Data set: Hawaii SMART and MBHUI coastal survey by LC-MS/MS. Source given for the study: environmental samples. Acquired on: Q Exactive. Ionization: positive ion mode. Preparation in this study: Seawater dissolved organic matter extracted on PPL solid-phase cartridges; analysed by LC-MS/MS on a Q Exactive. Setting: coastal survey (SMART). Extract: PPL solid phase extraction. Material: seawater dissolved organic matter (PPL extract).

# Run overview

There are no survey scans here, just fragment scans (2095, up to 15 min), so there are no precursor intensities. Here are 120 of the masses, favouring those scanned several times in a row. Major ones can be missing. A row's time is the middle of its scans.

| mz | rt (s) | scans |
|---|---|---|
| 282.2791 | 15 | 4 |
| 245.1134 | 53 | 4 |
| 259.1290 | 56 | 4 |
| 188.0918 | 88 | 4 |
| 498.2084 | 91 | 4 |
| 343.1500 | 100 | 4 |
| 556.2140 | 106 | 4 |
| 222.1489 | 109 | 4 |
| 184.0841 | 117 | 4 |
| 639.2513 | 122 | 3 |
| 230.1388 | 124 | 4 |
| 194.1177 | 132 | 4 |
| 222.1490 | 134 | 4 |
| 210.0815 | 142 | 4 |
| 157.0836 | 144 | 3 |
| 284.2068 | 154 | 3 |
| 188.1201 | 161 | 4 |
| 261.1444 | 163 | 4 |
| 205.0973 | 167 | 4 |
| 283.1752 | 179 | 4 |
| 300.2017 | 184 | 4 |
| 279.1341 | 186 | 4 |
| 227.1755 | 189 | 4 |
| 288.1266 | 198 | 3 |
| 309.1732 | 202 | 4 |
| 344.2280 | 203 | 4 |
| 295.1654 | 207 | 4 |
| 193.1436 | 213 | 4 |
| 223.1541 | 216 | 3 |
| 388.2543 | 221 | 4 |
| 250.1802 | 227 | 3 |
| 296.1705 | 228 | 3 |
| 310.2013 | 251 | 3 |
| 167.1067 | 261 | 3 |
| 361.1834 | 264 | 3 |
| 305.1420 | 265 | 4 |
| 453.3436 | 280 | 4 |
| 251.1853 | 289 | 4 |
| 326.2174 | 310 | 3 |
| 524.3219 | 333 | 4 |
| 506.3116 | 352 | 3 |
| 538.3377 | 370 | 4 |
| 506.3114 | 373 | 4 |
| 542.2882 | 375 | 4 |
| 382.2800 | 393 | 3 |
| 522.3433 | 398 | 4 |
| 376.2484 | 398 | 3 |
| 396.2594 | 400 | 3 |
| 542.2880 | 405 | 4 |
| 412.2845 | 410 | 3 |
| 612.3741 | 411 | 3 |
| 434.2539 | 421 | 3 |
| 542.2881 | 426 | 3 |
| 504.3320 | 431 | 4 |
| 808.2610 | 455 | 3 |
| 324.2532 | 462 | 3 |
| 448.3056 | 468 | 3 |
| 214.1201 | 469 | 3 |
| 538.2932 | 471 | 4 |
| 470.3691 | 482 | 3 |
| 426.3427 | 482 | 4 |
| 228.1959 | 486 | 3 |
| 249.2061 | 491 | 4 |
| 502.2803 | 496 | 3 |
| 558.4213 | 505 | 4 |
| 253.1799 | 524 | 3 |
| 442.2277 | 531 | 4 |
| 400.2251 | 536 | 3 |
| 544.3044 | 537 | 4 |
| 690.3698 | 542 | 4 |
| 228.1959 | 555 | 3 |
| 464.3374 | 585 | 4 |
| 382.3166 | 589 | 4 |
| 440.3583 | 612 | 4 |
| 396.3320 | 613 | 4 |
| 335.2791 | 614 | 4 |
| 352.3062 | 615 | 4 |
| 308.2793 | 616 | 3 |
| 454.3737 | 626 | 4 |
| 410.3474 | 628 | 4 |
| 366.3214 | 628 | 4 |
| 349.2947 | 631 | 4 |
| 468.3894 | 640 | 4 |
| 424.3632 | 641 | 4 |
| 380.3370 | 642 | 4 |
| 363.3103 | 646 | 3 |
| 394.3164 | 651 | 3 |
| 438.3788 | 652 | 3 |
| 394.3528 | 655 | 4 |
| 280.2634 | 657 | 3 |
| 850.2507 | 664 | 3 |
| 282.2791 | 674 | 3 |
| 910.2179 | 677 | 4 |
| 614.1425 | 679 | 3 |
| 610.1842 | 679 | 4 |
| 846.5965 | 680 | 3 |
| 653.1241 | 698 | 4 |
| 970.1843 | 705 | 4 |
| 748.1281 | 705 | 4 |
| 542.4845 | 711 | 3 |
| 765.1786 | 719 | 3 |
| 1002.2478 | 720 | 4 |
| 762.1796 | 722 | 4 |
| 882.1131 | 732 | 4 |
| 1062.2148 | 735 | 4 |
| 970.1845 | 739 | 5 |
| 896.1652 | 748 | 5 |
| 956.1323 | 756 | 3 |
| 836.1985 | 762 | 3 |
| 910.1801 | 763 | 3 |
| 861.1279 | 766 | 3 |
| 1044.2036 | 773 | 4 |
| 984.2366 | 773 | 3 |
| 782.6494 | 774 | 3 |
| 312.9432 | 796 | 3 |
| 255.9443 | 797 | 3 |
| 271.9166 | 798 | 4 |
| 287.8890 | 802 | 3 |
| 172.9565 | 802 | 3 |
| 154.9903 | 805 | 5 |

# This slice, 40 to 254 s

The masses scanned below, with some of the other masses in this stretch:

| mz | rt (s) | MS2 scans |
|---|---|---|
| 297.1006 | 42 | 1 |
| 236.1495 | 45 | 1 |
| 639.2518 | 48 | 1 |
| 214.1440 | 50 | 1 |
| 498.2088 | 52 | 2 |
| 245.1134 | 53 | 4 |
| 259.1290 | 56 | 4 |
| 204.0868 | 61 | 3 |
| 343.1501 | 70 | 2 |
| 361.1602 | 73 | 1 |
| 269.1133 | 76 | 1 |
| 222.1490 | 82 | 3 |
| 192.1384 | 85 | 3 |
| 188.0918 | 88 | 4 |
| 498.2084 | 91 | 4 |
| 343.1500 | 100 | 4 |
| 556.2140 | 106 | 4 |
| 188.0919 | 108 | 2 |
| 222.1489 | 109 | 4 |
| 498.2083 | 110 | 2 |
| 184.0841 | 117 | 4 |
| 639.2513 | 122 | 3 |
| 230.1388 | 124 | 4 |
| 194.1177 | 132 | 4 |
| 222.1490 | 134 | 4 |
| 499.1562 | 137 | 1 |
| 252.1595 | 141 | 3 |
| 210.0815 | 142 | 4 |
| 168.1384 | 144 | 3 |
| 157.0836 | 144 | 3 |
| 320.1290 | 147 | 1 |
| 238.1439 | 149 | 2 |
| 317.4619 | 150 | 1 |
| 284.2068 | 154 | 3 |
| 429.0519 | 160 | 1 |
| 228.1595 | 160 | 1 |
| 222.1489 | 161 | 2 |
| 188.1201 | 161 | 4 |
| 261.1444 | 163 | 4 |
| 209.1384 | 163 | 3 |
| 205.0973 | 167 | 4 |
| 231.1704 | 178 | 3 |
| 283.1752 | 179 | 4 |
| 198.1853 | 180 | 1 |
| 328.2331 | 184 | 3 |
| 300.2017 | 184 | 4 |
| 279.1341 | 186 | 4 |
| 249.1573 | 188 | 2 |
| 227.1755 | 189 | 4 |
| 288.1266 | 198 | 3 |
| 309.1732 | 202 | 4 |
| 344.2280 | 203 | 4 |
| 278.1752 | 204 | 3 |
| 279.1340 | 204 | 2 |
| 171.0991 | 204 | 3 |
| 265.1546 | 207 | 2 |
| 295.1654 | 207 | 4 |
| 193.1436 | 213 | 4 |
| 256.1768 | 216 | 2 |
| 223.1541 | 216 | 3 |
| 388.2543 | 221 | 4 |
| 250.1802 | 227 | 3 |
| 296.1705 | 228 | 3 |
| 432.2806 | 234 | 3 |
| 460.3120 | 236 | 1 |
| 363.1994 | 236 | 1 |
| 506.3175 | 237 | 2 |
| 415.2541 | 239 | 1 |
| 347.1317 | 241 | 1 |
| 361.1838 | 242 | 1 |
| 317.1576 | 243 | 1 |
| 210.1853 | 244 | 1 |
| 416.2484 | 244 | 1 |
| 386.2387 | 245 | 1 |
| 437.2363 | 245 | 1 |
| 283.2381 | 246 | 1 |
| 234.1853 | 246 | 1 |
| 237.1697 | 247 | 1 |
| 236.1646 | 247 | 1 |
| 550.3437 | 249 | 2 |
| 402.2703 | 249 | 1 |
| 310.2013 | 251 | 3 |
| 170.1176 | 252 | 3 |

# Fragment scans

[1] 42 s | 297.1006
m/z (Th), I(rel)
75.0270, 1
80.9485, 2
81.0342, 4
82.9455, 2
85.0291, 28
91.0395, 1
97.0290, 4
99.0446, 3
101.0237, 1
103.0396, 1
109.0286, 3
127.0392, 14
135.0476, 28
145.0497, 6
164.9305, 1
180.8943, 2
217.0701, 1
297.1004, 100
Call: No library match. Ranked ion formulas (unconfirmed): C11H21O7S+ 0.77. If right, neutral C11H20O7S, [M+H]+. Under C11H21O7S+: fragment formulas: 145.0497 C6H9O4+, 135.0476 C5H11O2S+, 127.0392 C6H7O3+, 109.0286 C6H5O2+, 99.0446 C5H7O2+, 97.0290 C5H5O2+, 85.0291 C4H5O2+, 81.0342 C5H5O+. Neutral losses: C6H10O5 to 135.0476.

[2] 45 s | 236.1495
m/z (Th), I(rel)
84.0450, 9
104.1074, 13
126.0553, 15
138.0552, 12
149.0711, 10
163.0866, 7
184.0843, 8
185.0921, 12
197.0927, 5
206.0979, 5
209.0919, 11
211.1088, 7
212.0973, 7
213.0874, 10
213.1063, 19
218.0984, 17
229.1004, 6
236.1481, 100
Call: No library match. Formula: undetermined. Neutral losses: C5H8O4 to 104.1074. Small ions: 163.0866 C9H11N2O+, 104.1074 C5H14NO+. Often a marker: 104.1074 (choline); isomers are possible.

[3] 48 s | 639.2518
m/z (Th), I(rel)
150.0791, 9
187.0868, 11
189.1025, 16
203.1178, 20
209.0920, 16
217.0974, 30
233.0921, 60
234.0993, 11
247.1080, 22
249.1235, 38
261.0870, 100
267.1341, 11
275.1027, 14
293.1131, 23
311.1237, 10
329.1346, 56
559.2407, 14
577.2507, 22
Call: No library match. Formula: undetermined.

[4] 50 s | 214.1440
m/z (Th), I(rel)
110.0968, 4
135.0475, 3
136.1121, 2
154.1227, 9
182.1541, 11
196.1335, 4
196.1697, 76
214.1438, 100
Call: Ion C11H20NO3+, likely [M+H]+ of C11H19NO3; structure open.

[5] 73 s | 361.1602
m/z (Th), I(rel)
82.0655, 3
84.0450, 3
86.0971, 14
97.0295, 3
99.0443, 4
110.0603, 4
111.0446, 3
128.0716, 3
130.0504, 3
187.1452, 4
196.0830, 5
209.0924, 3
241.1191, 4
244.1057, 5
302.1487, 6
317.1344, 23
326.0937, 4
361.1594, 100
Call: Ion C15H25N2O8+, likely [M+H]+ of C15H24N2O8; structure open. This scan alone may not settle the call. (p = 0.84).
Fragment ions: 82.0655 C5H8N+ | 84.0450 C4H6NO+ | 86.0971 C5H12N+ | 97.0295 C5H5O2+ | 99.0443 C5H7O2+ | 110.0603 C6H8NO+ | 111.0446 C6H7O2+ | 128.0716 C6H10NO2+ | 130.0504 C5H8NO3+ | 187.1452 C9H19N2O2+ | 196.0830 C6H14NO6+ | 209.0924 C10H13N2O3+ | 241.1191 C11H17N2O4+ | 244.1057 C10H16N2O5+• | 302.1487 C13H22N2O6+• | 317.1344 C13H21N2O7+ | 361.1594 precursor
Possible structures for C15H24N2O8 [M+H]+ (probability): COC1=C(NC(C(=O)O)C(C)O)CC(O)(CO)CC1=NC=C(O)CO (in silico): 0.15 | COC1=C(NCC(C)=O)CC(O)(CO)C(O)C1=NC(C(=O)O)C(C)O: 0.04 | none of these: 0.81

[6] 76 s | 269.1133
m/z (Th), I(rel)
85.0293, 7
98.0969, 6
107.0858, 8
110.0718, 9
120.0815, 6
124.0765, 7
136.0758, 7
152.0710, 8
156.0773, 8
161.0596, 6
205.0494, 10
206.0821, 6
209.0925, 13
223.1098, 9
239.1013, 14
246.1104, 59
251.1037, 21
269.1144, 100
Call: Best ion formula, uncertain: C12H17N2O5+.

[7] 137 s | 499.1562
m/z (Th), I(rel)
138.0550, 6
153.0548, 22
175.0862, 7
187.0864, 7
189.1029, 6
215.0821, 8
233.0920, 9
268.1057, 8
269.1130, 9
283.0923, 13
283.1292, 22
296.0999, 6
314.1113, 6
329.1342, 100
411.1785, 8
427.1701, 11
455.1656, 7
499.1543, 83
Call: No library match. Formula: undetermined. Small ions: 153.0548 C8H9O3+, 138.0550 C7H8NO2+.

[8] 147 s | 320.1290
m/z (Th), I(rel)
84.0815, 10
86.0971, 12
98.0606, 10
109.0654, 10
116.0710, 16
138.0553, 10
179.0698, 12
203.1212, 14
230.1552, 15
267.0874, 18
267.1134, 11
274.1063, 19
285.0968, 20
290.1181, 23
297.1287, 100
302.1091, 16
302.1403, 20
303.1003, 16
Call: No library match. Formula: undetermined. Neutral losses: CH2O to 290.1181. Small ions: 138.0553 C7H8NO2+, 116.0710 C5H10NO2+, 109.0654 C7H9O+, 98.0606 C5H8NO+, 86.0971 C5H12N+.

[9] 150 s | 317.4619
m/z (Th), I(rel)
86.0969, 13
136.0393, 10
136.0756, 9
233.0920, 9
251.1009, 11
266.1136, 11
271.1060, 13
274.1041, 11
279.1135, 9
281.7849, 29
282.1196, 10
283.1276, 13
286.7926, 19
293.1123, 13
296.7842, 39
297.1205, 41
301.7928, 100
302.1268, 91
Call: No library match. Formula: undetermined. Small ions: 86.0969 C5H12N+.

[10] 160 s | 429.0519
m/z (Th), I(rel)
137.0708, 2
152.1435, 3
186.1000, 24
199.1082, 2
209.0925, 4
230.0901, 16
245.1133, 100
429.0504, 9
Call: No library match. Ranked ion formulas (unconfirmed): C17H18ClN2O7S+ 0.14.

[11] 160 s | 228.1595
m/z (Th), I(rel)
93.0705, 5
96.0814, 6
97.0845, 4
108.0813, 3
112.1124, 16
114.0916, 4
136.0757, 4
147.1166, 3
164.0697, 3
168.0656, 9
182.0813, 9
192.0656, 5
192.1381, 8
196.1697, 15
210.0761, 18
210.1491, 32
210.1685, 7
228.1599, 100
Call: The ion is C12H22NO3+.

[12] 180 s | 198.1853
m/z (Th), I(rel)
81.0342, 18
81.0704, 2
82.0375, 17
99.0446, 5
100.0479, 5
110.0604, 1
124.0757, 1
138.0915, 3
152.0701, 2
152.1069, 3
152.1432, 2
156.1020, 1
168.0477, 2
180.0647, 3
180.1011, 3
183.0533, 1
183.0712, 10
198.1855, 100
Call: Best ion formula, uncertain: C12H24NO+. This spectrum alone may not be enough to confirm it.

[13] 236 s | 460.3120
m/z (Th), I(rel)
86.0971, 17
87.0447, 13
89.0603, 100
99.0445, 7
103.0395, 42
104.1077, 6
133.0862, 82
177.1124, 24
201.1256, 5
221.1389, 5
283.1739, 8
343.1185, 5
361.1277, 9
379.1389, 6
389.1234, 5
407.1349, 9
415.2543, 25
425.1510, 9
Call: Ion C20H46NO10+, likely [M+NH4]+ of C20H42O10; structure open. (p = 0.89). Class: Organooxygen compounds.
Fragment ions: 87.0447 C4H7O2+ | 89.0603 C4H9O2+ | 99.0445 C5H7O2+ | 103.0395 C4H7O3+ | 133.0862 C6H13O3+ | 177.1124 C8H17O4+ | 221.1389 C10H21O5+ | 415.2543 C18H39O10+

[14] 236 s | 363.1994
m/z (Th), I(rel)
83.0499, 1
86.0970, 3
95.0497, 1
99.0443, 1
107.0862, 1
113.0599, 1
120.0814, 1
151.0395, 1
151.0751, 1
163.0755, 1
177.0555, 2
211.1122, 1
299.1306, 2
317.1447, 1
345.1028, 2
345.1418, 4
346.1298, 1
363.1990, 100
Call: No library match. Formula: undetermined. Small ions: 120.0814 C8H10N+, 113.0599 C6H9O2+, 107.0862 C8H11+, 99.0443 C5H7O2+, 95.0497 C6H7O+, 86.0970 C5H12N+. Often a marker: 120.0814 (phenylalanine immonium), 86.0970 (leucine or isoleucine immonium); isomers are possible.

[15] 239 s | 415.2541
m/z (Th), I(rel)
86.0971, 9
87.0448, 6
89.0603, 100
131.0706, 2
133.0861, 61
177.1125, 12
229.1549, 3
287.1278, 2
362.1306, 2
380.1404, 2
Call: [M+H]+ of C18H38O10, probably Nonaethylene glycol, OCCOCCOCCOCCOCCOCCOCCOCCOCCO. (p = 0.90). Class: Organooxygen compounds.
Fragment ions: 87.0448 C4H7O2+ | 89.0603 C4H9O2+ | 133.0861 C6H13O3+ | 177.1125 C8H17O4+
Possible structures for C18H38O10 [M+H]+ (probability): Nonaethylene glycol, OCCOCCOCCOCCOCCOCCOCCOCCOCCO: 0.90 | none of these: 0.10

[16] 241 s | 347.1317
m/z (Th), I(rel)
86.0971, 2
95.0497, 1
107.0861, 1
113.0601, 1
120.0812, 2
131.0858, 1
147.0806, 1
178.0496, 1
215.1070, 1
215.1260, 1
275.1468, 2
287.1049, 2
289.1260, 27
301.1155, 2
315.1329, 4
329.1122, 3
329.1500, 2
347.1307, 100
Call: Ion C13H24NaO9+, likely [M+Na]+ of C13H24O9; structure open. This ion alone may not settle the call. (p = 0.72).
Fragment ions: 95.0497 C6H7O+ | 107.0861 C8H11+ | 113.0601 C6H9O2+ | 131.0858 C10H11+ | 147.0806 C10H11O+ | 215.1260 C9H20NaO4+ | 275.1468 C11H24NaO6+ | 289.1260 C11H22NaO7+ | 347.1307 precursor

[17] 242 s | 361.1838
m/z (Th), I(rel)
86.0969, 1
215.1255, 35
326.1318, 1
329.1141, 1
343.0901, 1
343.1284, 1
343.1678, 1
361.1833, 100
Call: Best ion formula, uncertain: C15H30NaO8+. (p = 0.61).
Fragment ions: 215.1255 C9H20NaO4+ | 361.1833 precursor

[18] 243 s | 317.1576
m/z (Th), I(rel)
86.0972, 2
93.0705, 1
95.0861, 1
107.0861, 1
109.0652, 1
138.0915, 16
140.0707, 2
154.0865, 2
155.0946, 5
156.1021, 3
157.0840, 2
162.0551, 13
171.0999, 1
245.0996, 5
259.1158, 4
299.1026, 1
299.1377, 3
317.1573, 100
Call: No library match. Formula: undetermined. Small ions: 156.1021 C8H14NO2+, 154.0865 C8H12NO2+, 140.0707 C7H10NO2+, 138.0915 C8H12NO+, 109.0652 C7H9O+, 107.0861 C8H11+, 95.0861 C7H11+, 93.0705 C7H9+.

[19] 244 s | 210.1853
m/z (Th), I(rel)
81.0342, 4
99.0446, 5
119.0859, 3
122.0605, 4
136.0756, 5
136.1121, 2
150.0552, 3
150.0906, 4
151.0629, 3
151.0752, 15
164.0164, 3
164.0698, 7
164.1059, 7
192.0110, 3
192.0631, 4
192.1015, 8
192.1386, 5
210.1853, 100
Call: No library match. Formula: undetermined. Small ions: 136.1121 C9H14N+, 81.0342 C5H5O+.

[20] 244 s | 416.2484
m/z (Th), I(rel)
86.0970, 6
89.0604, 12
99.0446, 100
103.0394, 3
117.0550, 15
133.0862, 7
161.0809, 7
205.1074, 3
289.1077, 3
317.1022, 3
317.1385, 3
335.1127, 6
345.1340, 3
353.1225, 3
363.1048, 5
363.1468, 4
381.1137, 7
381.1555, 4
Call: Ion C17H38NO10+, likely [M+NH4]+ of C17H34O10; structure open. (p = 0.98).
Fragment ions: 89.0604 C4H9O2+ | 99.0446 C5H7O2+ | 117.0550 C5H9O3+ | 133.0862 C6H13O3+ | 161.0809 C7H13O4+

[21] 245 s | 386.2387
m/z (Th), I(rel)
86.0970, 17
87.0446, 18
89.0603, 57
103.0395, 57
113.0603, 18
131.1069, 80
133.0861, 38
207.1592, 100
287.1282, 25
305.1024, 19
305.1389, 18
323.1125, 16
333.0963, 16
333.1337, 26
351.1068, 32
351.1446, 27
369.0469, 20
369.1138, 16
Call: Ion C16H36NO9+, likely [M+NH4]+ of C16H32O9; structure open. (p = 0.78).
Fragment ions: 87.0446 C4H7O2+ | 89.0603 C4H9O2+ | 103.0395 C4H7O3+ | 113.0603 C6H9O2+ | 131.1069 C7H15O2+ | 133.0861 C6H13O3+ | 207.1592 C10H23O4+

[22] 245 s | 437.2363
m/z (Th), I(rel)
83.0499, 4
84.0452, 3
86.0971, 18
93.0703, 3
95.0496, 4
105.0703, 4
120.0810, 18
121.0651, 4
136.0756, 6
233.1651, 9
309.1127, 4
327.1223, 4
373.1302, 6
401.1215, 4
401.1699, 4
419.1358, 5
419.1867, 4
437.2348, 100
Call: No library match. Formula: undetermined. Small ions: 136.0756 C8H10NO+, 121.0651 C8H9O+, 120.0810 C8H10N+, 105.0703 C8H9+, 95.0496 C6H7O+, 93.0703 C7H9+, 86.0971 C5H12N+, 83.0499 C5H7O+. Often a marker: 136.0756 (tyrosine immonium), 120.0810 (phenylalanine immonium), 86.0971 (leucine or isoleucine immonium); isomers are possible.

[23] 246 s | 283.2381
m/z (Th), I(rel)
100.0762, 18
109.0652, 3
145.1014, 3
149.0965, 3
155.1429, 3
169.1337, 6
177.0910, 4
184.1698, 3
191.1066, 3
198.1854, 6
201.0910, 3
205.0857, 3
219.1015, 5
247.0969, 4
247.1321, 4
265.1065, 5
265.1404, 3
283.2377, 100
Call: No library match. Ranked ion formulas (unconfirmed): C16H31N2O2+ 0.31. Small ions: 169.1337 C9H17N2O+, 109.0652 C7H9O+, 100.0762 C5H10NO+.

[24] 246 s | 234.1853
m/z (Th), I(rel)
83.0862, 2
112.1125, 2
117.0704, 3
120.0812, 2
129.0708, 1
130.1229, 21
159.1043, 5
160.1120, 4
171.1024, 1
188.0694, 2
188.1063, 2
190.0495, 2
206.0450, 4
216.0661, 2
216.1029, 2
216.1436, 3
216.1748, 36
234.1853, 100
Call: Ion C15H24NO+, likely [M+H]+ of C15H23NO; structure open. (p = 0.85).
Fragment ions: 83.0862 C6H11+ | 112.1125 C7H14N+ | 117.0704 C9H9+ | 120.0812 C8H10N+ | 130.1229 C7H16NO+ | 159.1043 C11H13N+• | 160.1120 C11H14N+ | 216.1748 C15H22N+ | 234.1853 precursor

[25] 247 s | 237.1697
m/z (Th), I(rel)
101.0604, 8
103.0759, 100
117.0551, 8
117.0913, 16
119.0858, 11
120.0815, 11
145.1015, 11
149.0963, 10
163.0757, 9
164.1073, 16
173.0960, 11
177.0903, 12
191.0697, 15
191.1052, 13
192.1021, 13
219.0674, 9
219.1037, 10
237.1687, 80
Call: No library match. Ranked ion formulas (unconfirmed): C11H25O5+ 0.41. Small ions: 164.1073 C10H14NO+, 120.0815 C8H10N+, 117.0913 C6H13O2+, 103.0759 C5H11O2+.

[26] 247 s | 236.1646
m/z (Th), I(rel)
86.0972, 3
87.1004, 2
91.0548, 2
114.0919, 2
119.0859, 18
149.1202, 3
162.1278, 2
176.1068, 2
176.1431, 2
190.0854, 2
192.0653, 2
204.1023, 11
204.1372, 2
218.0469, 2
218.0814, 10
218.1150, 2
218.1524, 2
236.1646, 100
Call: The ion is C14H22NO2+. This scan alone may not settle the call.

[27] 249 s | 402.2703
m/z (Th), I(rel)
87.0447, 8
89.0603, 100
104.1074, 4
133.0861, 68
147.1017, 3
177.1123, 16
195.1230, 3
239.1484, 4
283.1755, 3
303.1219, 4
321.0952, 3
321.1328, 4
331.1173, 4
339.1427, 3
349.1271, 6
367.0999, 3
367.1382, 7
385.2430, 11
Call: Ion C17H40NO9+, likely [M+NH4]+ of C17H36O9; structure open. (p = 0.99). Class: Organooxygen compounds.
Fragment ions: 87.0447 C4H7O2+ | 89.0603 C4H9O2+ | 133.0861 C6H13O3+ | 177.1123 C8H17O4+ | 385.2430 C17H37O9+

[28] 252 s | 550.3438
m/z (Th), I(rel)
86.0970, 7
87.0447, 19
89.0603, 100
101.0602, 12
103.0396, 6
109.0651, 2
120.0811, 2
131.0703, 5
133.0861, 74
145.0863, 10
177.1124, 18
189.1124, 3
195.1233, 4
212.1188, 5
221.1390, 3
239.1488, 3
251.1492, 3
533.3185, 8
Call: The ion is C23H52NO13+. (p = 0.98).
Fragment ions: 87.0447 C4H7O2+ | 89.0603 C4H9O2+ | 101.0602 C5H9O2+ | 103.0396 C4H7O3+ | 131.0703 C6H11O3+ | 133.0861 C6H13O3+ | 145.0863 C7H13O3+ | 177.1124 C8H17O4+ | 195.1233 C8H19O5+ | 533.3185 C23H49O13+

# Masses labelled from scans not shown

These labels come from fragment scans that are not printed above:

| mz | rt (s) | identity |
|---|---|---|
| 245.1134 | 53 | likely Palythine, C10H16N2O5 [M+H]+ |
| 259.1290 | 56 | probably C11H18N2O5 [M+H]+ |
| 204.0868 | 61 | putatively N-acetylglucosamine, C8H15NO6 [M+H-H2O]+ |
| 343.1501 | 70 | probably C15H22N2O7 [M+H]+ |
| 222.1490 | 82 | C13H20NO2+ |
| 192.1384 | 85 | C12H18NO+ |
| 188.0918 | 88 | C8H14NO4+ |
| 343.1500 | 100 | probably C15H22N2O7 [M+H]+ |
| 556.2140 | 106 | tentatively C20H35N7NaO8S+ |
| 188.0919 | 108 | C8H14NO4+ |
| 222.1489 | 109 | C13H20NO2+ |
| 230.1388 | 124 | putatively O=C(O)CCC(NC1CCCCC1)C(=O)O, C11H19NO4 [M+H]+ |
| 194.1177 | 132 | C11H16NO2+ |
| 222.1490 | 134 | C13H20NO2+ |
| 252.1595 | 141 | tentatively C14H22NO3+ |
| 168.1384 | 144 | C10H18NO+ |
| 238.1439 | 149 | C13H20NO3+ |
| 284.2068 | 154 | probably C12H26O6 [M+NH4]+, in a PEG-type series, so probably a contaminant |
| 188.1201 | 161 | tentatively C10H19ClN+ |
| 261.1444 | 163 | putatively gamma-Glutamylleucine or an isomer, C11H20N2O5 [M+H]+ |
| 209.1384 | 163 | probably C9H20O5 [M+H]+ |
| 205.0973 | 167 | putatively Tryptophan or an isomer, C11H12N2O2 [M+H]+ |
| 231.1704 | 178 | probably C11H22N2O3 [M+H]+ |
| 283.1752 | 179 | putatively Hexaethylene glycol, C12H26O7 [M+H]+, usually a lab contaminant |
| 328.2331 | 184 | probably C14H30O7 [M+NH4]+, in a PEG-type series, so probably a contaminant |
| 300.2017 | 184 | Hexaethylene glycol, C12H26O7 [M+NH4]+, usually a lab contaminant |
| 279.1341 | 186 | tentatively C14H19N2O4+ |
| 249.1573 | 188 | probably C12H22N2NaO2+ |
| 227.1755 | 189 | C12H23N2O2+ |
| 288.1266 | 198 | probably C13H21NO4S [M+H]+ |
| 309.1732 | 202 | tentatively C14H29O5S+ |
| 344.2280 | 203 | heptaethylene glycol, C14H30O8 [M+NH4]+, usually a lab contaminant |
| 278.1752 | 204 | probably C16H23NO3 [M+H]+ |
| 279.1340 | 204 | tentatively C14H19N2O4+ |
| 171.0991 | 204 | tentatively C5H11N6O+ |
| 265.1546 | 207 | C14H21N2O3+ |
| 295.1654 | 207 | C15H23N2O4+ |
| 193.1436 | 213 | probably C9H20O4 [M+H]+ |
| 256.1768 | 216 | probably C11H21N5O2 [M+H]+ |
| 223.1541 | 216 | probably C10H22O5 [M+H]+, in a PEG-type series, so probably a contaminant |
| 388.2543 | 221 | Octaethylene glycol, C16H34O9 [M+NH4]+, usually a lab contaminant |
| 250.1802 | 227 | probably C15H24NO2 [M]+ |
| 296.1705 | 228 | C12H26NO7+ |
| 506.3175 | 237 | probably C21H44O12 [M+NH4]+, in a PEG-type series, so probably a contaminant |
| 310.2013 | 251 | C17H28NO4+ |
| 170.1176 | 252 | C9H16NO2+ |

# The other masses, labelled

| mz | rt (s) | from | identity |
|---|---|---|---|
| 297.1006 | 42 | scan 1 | unknown |
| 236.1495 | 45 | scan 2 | unknown |
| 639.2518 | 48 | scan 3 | unknown |
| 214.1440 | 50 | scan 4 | probably C11H19NO3 [M+H]+ |
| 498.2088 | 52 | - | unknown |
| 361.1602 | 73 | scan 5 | probably C15H24N2O8 [M+H]+ |
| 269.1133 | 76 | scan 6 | tentatively C12H17N2O5+ |
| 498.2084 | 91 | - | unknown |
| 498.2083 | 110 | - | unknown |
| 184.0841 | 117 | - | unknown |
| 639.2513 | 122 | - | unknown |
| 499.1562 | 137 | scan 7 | unknown |
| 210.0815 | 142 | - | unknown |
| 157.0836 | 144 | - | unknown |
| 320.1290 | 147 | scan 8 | unknown |
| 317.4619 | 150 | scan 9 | unknown |
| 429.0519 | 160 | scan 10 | unknown |
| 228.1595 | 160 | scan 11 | probably C12H22NO3+ |
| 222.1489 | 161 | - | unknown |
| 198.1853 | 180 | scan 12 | tentatively C12H24NO+ |
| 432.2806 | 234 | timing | probably [M+NH4]+ of the molecule that gives 415.2541 (likely Nonaethylene glycol), usually a lab contaminant |
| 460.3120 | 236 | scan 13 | probably C20H42O10 [M+NH4]+, in a PEG-type series, so probably a contaminant |
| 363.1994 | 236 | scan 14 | unknown |
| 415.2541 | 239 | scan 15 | likely Nonaethylene glycol, C18H38O10 [M+H]+, usually a lab contaminant |
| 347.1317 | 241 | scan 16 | probably C13H24O9 [M+Na]+ |
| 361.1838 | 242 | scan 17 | tentatively C15H30NaO8+ |
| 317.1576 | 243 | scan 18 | unknown |
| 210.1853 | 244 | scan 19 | unknown |
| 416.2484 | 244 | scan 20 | probably C17H34O10 [M+NH4]+ |
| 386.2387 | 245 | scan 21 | probably C16H32O9 [M+NH4]+ |
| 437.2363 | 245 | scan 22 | unknown |
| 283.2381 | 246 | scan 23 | unknown |
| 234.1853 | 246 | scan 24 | probably C15H23NO [M+H]+ |
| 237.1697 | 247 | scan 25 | unknown |
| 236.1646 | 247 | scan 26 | probably C14H22NO2+ |
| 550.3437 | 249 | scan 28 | C23H52NO13+, in a PEG-type series, so probably a contaminant |
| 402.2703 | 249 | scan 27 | probably C17H36O9 [M+NH4]+ |

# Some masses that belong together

- At 239 s, 2 masses probably come from one molecule, likely Nonaethylene glycol (C18H38O10), usually a lab contaminant: 415.2541 [M+H]+ and 432.2806 [M+NH4]+.